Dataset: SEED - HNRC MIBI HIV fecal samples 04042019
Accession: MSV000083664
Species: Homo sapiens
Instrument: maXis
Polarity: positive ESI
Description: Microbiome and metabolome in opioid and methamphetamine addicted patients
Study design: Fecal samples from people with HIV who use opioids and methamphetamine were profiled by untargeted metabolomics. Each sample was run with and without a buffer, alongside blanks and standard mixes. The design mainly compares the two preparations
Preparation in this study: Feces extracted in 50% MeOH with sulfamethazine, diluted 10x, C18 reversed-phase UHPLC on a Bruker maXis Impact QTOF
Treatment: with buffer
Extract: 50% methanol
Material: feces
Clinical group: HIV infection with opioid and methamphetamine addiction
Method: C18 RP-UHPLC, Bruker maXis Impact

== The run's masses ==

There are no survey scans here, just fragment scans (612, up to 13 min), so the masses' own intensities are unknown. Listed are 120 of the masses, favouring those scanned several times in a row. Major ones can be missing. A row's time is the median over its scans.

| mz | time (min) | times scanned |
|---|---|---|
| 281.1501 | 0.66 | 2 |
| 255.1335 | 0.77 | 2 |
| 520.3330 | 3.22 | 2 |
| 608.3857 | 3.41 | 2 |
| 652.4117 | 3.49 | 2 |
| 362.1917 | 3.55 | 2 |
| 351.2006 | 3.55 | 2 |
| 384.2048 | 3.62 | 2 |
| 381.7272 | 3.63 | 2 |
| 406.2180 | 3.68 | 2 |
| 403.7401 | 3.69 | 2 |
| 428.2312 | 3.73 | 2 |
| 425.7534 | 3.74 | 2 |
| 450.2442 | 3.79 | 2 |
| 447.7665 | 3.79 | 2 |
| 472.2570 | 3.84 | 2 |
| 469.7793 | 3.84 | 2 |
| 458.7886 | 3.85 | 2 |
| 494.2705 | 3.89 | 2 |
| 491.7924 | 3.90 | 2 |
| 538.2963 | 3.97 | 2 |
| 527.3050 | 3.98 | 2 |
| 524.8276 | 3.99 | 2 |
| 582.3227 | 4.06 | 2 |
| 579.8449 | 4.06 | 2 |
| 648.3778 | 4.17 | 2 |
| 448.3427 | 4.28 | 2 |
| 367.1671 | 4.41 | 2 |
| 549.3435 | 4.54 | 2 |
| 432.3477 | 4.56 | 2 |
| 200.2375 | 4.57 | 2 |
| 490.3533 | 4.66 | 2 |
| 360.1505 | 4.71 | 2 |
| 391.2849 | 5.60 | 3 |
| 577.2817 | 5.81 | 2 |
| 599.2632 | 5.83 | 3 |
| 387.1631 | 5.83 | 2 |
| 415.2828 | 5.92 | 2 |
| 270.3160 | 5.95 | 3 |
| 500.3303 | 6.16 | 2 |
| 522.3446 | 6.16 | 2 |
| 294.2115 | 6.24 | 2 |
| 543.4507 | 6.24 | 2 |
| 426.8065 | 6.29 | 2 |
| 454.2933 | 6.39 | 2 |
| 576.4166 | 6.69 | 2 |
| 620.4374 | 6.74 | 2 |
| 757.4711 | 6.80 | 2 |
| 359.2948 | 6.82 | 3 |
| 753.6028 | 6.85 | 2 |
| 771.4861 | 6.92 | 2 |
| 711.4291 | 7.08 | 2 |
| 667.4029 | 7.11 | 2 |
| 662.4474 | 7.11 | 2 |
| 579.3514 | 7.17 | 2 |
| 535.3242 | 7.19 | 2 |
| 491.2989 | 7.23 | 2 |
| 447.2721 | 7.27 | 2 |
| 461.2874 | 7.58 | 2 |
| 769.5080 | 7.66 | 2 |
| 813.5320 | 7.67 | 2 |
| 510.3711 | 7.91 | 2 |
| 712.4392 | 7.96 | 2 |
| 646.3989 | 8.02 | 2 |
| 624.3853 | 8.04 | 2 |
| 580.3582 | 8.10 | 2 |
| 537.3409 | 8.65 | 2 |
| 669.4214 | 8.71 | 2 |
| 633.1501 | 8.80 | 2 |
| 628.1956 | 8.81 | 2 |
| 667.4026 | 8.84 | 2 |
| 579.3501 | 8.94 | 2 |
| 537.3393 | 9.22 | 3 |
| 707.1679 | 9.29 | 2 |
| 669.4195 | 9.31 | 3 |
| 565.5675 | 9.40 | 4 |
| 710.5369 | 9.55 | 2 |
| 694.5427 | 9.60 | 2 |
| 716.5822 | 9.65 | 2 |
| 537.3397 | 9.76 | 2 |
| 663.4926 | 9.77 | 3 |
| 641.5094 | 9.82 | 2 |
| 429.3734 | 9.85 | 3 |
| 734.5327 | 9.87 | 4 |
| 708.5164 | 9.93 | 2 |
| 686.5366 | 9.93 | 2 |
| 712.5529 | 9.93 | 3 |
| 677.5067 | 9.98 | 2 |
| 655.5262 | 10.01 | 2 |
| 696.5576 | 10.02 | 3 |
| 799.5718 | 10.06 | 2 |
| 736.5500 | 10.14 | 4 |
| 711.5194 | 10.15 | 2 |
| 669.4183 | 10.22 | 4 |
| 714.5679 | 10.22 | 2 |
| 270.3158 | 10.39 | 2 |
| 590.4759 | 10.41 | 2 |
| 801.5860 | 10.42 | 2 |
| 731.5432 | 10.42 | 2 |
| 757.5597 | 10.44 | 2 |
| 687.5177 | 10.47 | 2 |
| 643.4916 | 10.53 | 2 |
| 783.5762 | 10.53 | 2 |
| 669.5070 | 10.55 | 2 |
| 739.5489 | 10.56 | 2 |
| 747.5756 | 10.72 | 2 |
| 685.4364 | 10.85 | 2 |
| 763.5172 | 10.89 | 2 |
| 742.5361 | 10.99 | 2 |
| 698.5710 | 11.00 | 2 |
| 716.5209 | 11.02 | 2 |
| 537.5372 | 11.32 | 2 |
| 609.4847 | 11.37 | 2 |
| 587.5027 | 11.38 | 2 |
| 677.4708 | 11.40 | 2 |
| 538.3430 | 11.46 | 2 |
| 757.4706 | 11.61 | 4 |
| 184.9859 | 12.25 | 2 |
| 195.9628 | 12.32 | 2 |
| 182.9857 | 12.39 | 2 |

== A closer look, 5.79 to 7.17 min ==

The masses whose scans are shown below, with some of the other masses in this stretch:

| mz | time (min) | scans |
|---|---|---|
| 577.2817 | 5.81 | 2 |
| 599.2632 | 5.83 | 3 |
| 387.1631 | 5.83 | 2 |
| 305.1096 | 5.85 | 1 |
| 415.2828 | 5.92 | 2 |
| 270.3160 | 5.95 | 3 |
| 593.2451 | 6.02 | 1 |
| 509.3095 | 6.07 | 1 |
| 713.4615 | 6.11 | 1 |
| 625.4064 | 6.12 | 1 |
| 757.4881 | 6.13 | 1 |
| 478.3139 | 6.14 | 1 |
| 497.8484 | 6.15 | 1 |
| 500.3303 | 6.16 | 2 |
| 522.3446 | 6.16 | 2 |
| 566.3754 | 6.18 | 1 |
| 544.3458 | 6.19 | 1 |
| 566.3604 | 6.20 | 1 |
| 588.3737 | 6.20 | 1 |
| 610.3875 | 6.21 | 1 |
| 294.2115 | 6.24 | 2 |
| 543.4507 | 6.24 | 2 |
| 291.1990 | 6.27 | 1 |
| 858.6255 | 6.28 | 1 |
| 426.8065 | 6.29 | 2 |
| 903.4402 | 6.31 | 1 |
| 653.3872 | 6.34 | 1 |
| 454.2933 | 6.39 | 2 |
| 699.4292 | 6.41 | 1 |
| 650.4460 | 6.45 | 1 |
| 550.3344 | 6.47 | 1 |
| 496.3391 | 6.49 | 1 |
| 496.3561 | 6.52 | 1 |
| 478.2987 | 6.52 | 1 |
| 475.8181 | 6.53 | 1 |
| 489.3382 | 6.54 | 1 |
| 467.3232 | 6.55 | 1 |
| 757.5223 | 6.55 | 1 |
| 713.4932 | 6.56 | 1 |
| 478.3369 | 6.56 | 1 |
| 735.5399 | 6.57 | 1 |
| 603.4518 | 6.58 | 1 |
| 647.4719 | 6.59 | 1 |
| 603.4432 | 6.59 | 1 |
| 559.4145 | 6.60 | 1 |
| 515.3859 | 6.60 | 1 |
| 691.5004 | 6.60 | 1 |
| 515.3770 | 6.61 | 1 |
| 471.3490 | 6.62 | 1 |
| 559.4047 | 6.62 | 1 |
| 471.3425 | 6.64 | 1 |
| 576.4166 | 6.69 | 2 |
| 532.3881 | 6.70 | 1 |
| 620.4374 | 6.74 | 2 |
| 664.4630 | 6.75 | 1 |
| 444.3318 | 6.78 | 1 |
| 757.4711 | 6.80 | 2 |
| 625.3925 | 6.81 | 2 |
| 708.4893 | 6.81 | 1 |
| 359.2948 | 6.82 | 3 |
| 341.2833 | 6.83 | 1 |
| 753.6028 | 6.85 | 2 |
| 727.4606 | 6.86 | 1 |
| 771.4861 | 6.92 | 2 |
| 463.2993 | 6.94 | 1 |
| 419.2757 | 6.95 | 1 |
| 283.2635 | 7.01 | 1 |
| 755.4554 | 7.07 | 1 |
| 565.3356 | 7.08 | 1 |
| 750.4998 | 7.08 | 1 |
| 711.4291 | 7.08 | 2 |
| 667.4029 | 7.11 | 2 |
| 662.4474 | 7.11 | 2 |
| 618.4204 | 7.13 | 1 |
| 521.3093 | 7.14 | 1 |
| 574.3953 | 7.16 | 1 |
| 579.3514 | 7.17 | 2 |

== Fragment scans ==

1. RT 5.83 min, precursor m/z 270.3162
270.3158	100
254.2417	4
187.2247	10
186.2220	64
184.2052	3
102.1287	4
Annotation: The ion is C18H40N+. A better scan would help confirm this.
Annotated peaks:
270.3158: C18H40N+ (precursor)
186.2220: C12H28N+
184.2052: C12H26N+
102.1287: C6H16N+

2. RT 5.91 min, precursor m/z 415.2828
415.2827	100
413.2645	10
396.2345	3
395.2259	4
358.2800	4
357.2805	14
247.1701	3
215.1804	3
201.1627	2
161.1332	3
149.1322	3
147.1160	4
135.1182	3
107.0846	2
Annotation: The ion is C24H40NaO4+. A better scan would help confirm this.

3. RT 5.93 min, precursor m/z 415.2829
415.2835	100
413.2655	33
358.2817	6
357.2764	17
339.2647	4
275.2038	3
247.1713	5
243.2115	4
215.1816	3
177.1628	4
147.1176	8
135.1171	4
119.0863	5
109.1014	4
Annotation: The ion is C24H40NaO4+.

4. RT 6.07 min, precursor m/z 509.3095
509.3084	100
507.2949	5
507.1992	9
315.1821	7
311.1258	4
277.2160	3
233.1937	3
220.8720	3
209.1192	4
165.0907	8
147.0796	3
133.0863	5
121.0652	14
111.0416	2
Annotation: Ion formula probably C26H46NaO8+. Another ion of the same compound would help confirm this.

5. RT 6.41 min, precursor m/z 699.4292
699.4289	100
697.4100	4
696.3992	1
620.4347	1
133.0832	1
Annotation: Ion formula probably C35H64NaO12+. Another ion of the same compound would help confirm this.

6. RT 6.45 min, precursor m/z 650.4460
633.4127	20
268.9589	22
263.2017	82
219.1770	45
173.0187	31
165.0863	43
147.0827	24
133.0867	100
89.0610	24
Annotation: Ion formula probably C33H64NO11+. A better scan would help confirm this.

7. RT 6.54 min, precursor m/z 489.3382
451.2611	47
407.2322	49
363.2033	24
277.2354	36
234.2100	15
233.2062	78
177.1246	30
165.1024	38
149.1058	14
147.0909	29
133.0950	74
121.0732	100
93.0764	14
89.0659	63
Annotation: Low-mass fragments fit 165.1024 C9H13N2O+.

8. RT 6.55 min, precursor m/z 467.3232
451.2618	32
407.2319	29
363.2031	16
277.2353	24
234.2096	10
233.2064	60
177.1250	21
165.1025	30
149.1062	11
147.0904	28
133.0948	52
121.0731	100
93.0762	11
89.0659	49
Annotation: Low-mass fragments fit 165.1025 C9H13N2O+.

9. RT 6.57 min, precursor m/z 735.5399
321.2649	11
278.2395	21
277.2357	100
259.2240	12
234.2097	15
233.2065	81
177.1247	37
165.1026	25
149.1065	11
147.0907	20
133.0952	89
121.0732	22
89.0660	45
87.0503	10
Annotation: Low-mass fragments fit 165.1026 C9H13N2O+.

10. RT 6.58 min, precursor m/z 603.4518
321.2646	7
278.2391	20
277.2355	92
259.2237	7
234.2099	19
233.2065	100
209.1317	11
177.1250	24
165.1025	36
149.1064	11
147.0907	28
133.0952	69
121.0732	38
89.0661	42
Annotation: Low-mass fragments fit 165.1025 C9H13N2O+.

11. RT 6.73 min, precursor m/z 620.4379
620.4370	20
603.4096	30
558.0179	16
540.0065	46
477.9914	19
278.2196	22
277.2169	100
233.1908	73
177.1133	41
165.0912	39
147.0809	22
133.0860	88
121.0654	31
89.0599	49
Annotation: [M+NH4]+ of C32H58O10; best candidate, uncertain: Igepal CA, CC(C)(C)CC(C)(C)c1ccc(OCCOCCOCCOCCOCCOCCOCCOCCOCCO)cc1.
Candidates for C32H58O10 [M+NH4]+, with the chance of each:
55% Igepal CA, CC(C)(C)CC(C)(C)c1ccc(OCCOCCOCCOCCOCCOCCOCCOCCOCCO)cc1
13% CCCCCCCCc1ccc(OCCOCCOCCOCCOCCOCCOCCOCCOCCO)cc1
32% other
Annotated peaks:
620.4370: C32H62NO10+ (precursor)
603.4096: C32H59O10+
277.2169: C18H29O2+
233.1908: C16H25O+
177.1133: C8H17O4+
165.0912: C10H13O2+
147.0809: C10H11O+
121.0654: C8H9O+
89.0599: C4H9O2+

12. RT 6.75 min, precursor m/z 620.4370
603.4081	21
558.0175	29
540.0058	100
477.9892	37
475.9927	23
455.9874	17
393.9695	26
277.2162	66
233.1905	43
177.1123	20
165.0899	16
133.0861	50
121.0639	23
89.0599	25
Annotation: The ion is C32H62NO10+.

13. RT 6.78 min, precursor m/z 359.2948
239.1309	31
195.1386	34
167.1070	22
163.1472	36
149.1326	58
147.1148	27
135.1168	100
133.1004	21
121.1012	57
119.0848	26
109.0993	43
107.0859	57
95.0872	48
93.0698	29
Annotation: The ion is C24H39O2+. A better scan would help confirm this.
Annotated peaks:
195.1386: C12H19O2+
167.1070: C10H15O2+
149.1326: C11H17+
135.1168: C10H15+
121.1012: C9H13+
119.0848: C9H11+
107.0859: C8H11+
93.0698: C7H9+

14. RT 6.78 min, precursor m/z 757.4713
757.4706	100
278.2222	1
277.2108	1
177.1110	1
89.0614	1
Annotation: The ion is C38H70NaO13+. Another ion of the same compound would help confirm this.

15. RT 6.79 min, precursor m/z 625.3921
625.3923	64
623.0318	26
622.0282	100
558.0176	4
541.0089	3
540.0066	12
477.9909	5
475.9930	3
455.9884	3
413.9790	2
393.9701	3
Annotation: The ion is C32H58NaO10+. Another ion of the same compound would help confirm this. Some main peaks are unassigned, so the spectrum may be mixed.

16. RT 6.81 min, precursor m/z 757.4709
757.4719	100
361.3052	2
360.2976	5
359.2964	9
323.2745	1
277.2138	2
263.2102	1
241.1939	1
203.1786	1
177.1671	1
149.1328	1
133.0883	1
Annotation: Ion formula probably C38H70NaO13+. Another ion of the same compound would help confirm this.

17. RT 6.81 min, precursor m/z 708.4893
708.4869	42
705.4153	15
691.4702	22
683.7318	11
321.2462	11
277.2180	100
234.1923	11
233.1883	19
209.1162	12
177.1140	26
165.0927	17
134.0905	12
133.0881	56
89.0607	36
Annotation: The ion is C36H70NO12+. A better scan would help confirm this.

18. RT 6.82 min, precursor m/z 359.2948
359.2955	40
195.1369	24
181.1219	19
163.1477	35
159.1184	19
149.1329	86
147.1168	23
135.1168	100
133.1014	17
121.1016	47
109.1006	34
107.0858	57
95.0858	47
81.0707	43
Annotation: [M+H-H2O]+ of C24H40O3; best candidate, uncertain: Lithocholic acid, CC(CCC(=O)O)C1CCC2C3CCC4CC(O)CCC4(C)C3CCC12C.
Candidates for C24H40O3 [M+H-H2O]+, with the chance of each:
59% Lithocholic acid, CC(CCC(=O)O)C1CCC2C3CCC4CC(O)CCC4(C)C3CCC12C
4% CC(CCC(=O)O)C1CCC2C3CCC4CCCC(O)C4(C)C3CCC12C
3% 7alpha-Hydroxy-5beta-cholan-24-oic Acid, CC(CCC(=O)O)C1CCC2C3C(O)CC4CCCCC4(C)C3CCC12C
34% other
Annotated peaks:
359.2955: C24H39O2+ (precursor)
181.1219: C11H17O2+
163.1477: C12H19+
149.1329: C11H17+
147.1168: C11H15+
135.1168: C10H15+
121.1016: C9H13+
109.1006: C8H13+
107.0858: C8H11+
95.0858: C7H11+
81.0707: C6H9+

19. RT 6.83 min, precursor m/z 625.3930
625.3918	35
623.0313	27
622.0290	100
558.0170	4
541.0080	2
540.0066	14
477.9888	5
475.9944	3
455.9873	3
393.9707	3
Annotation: The ion is C32H58NaO10+. Another ion of the same compound would help confirm this. Some main peaks are unassigned, so the spectrum may be mixed.

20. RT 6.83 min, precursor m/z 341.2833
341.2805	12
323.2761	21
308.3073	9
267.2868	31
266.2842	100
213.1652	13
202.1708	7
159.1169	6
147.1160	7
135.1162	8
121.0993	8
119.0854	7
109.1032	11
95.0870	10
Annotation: Ion formula probably C24H37O+. A better scan would help confirm this. Some main peaks are unassigned, so the spectrum may be mixed.

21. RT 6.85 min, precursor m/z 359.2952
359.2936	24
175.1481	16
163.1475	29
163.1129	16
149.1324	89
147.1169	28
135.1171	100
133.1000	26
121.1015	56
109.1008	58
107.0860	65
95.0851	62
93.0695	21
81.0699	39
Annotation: [M+H-H2O]+ of C24H40O3; best candidate, uncertain: Lithocholic acid, CC(CCC(=O)O)C1CCC2C3CCC4CC(O)CCC4(C)C3CCC12C.
Candidates for C24H40O3 [M+H-H2O]+, with the chance of each:
60% Lithocholic acid, CC(CCC(=O)O)C1CCC2C3CCC4CC(O)CCC4(C)C3CCC12C
4% CC(CCC(=O)O)C1CCC2C3CCC4CCCC(O)C4(C)C3CCC12C
3% 7alpha-Hydroxy-5beta-cholan-24-oic Acid, CC(CCC(=O)O)C1CCC2C3C(O)CC4CCCCC4(C)C3CCC12C
33% other
Annotated peaks:
359.2936: C24H39O2+ (precursor)
175.1481: C13H19+
163.1475: C12H19+
149.1324: C11H17+
147.1169: C11H15+
135.1171: C10H15+
121.1015: C9H13+
109.1008: C8H13+
107.0860: C8H11+
95.0851: C7H11+
93.0695: C7H9+
81.0699: C6H9+

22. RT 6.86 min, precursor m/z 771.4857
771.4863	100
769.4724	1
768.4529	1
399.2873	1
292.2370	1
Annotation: Ion formula probably C39H72NaO13+. Another ion of the same compound would help confirm this.
Annotated peaks:
771.4863: C39H72NaO13+ (precursor)
399.2873: C24H40NaO3+

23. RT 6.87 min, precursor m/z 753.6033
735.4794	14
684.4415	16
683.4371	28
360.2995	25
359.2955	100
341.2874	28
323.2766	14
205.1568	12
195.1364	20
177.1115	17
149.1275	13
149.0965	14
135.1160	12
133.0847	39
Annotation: Appears at about the same time as scan 18, and together they fit one molecule, C24H40O3, as [M+H-H2O]+ there and [2M+H]+ here. The ion is then C48H81O6+.

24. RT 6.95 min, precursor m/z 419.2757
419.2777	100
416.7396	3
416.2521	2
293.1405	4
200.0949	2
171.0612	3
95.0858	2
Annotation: Ion formula probably C23H40NaO5+. A better scan would help confirm this.

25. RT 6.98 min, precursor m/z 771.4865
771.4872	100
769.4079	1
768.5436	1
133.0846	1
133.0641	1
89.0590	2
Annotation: Ion formula probably C39H72NaO13+. Another ion of the same compound would help confirm this.

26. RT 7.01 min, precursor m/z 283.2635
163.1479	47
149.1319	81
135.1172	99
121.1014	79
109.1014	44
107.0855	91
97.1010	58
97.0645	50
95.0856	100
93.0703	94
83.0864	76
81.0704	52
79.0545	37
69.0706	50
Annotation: Ion C18H35O2+, likely [M+H]+ of C18H34O2; structure open. Likely class: Fatty Acyls.
Annotated peaks:
149.1319: C11H17+
135.1172: C10H15+
121.1014: C9H13+
109.1014: C8H13+
107.0855: C8H11+
97.1010: C7H13+
97.0645: C6H9O+
95.0856: C7H11+
93.0703: C7H9+
83.0864: C6H11+
81.0704: C6H9+
79.0545: C6H7+
69.0706: C5H9+

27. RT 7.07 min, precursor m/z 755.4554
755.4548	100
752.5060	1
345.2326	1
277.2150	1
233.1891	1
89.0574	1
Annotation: Ion formula probably C38H68NaO13+. Another ion of the same compound would help confirm this.

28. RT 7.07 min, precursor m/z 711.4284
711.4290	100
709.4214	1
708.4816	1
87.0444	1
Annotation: Ion formula probably C36H64NaO12+. Another ion of the same compound would help confirm this.

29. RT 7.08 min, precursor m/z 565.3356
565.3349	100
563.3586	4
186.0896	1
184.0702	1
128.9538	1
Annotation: Ion formula probably C29H50NaO9+. Another ion of the same compound would help confirm this.

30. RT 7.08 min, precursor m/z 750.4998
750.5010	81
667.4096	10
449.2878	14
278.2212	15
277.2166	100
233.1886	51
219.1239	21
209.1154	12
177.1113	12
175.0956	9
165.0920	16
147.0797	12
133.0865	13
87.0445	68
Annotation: Low-mass fragments fit 87.0445 C4H7O2+.

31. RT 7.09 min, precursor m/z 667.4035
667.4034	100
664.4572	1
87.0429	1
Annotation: The ion is C34H60NaO11+. Another ion of the same compound would help confirm this.

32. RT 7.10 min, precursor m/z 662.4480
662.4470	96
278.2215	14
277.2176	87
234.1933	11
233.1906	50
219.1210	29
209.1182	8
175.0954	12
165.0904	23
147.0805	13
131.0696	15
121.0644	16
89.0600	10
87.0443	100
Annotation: Tentatively CCCCCCCCc1ccc(OCCOCCOCCOCCOCCOCCOCCOCCOCCOC(C)=O)cc1 or a related isomer (C34H60O11, [M+NH4]+).
Candidates for C34H60O11 [M+NH4]+, with the chance of each:
22% CCCCCCCCc1ccc(OCCOCCOCCOCCOCCOCCOCCOCCOCCOC(C)=O)cc1
6% CC(=O)OCCOCCOCCOCCOCCOCCOCCOCCOCCOc1ccc(C(C)(C)CC(C)(C)C)cc1 (in silico)
72% other
Annotated peaks:
662.4470: C34H64NO11+ (precursor)
233.1906: C16H25O+
209.1182: C12H17O3+
165.0904: C10H13O2+
147.0805: C10H11O+
131.0696: C6H11O3+
121.0644: C8H9O+
89.0600: C4H9O2+
87.0443: C4H7O2+

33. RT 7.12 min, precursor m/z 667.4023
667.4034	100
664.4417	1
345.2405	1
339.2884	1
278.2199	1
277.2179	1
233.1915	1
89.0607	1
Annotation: Comes out with scan 32, and the two masses fit one molecule, C34H60O11, as [M+NH4]+ there and [M+Na]+ here. That would make the ion C34H60NaO11+.

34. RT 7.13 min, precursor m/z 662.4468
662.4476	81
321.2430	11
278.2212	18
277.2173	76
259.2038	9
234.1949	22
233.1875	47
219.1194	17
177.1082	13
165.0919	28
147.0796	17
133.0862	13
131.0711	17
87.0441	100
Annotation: Tentatively CCCCCCCCc1ccc(OCCOCCOCCOCCOCCOCCOCCOCCOCCOC(C)=O)cc1 or a related isomer (C34H60O11, [M+NH4]+).
Candidates for C34H60O11 [M+NH4]+, with the chance of each:
22% CCCCCCCCc1ccc(OCCOCCOCCOCCOCCOCCOCCOCCOCCOC(C)=O)cc1
6% CC(=O)OCCOCCOCCOCCOCCOCCOCCOCCOCCOc1ccc(C(C)(C)CC(C)(C)C)cc1 (in silico)
72% other
Annotated peaks:
662.4476: C34H64NO11+ (precursor)
321.2430: C20H33O3+
277.2173: C18H29O2+
165.0919: C10H13O2+
147.0796: C10H11O+
131.0711: C6H11O3+
87.0441: C4H7O2+

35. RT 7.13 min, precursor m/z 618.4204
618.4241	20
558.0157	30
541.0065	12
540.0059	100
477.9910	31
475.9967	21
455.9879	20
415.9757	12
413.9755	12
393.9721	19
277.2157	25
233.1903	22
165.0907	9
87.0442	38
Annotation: The ion is C32H60NO10+. Some main peaks are unassigned, so the spectrum may be mixed.

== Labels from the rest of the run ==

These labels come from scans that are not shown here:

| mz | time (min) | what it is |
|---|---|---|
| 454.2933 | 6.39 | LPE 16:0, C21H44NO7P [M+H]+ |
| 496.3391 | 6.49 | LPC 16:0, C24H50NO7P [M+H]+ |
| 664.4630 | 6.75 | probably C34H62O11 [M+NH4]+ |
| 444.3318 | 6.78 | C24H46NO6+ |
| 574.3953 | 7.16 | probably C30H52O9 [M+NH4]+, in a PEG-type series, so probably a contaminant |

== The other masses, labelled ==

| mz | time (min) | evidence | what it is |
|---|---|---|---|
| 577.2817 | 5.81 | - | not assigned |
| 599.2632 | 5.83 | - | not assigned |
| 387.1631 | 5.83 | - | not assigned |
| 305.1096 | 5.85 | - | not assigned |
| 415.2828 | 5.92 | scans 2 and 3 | probably C24H40NaO4+ |
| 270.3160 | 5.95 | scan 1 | probably C18H40N+ |
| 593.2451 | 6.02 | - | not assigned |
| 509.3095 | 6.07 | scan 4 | tentatively C26H46NaO8+ |
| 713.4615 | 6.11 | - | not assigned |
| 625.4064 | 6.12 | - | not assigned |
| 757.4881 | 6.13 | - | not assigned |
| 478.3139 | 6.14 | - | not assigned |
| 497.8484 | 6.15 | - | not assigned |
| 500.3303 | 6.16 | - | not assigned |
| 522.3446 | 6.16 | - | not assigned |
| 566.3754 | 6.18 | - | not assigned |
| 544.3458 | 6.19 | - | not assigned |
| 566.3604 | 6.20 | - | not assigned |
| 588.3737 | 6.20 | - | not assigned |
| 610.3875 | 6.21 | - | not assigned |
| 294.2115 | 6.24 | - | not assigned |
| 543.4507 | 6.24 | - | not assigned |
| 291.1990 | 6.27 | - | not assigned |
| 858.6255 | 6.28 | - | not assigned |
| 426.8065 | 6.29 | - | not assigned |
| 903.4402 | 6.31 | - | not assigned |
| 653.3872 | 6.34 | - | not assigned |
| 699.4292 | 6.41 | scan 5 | tentatively C35H64NaO12+ |
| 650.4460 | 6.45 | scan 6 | tentatively C33H64NO11+ |
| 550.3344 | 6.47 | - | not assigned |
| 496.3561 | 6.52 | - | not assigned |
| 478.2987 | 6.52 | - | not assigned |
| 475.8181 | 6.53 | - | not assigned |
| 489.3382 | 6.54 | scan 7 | not assigned |
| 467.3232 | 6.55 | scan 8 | not assigned |
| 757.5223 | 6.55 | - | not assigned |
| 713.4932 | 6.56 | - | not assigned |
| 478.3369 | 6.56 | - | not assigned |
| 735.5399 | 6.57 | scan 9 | not assigned |
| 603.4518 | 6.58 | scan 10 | not assigned |
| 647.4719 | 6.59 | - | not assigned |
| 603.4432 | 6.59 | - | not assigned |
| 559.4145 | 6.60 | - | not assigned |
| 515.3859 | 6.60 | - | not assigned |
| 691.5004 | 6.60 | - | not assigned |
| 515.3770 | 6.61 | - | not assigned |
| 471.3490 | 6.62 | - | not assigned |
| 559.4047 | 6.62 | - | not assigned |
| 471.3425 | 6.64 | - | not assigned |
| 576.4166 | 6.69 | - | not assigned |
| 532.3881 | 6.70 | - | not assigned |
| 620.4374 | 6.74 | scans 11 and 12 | tentatively Igepal CA, C32H58O10 [M+NH4]+, usually a lab contaminant |
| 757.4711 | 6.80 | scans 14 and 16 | probably C38H70NaO13+ |
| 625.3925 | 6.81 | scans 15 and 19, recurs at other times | probably C32H58NaO10+ (the spectrum may be mixed) (perhaps background, or a peak's tail) |
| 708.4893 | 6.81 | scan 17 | probably C36H70NO12+ |
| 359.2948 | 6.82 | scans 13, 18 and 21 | tentatively Lithocholic acid, C24H40O3 [M+H-H2O]+ |
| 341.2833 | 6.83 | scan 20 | tentatively C24H37O+ (the spectrum may be mixed) |
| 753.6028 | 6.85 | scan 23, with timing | probably [2M+H]+ of the molecule that gives 359.2948 (tentatively Lithocholic acid) |
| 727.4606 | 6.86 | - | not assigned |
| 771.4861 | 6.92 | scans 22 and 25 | tentatively C39H72NaO13+ |
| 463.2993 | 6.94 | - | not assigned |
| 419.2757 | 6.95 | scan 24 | tentatively C23H40NaO5+ |
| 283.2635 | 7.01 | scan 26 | probably C18H34O2 [M+H]+ |
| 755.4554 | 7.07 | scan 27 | tentatively C38H68NaO13+ |
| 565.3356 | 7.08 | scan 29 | tentatively C29H50NaO9+ |
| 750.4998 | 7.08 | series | probably an ethoxylated polymer, in a series 44.026 Da apart in neutral mass |
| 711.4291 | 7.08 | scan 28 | tentatively C36H64NaO12+ |
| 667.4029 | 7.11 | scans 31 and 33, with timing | probably [M+Na]+ of the molecule that gives 662.4474 (C34H60O11), usually a lab contaminant |
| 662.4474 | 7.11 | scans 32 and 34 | tentatively CCCCCCCCc1ccc(OCCOCCOCCOCCOCCOCCOCCOCCOCCOC(C)=O)cc1 or an isomer, C34H60O11 [M+NH4]+, usually a lab contaminant |
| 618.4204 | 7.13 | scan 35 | probably C32H60NO10+ (the spectrum may be mixed), in a PEG-type series, so probably a contaminant |
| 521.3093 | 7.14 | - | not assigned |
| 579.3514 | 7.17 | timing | probably [M+Na]+ of the molecule that gives 574.3953 (C30H52O9), in a PEG-type series, so probably a contaminant |

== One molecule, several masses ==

- At 6.82 min, 2 masses probably come from one molecule, tentatively Lithocholic acid (C24H40O3): 359.2948 [M+H-H2O]+ and 753.6028 [2M+H]+.
- At 7.11 min, 2 masses probably come from one molecule, tentatively CCCCCCCCc1ccc(OCCOCCOCCOCCOCCOCCOCCOCCOCCOC(C)=O)cc1 or an isomer (C34H60O11), usually a lab contaminant: 662.4474 [M+NH4]+ and 667.4029 [M+Na]+.
- At 7.16 min, 2 masses probably come from one molecule, C30H52O9, in a PEG-type series, so probably a contaminant: 574.3953 [M+NH4]+ and 579.3514 [M+Na]+.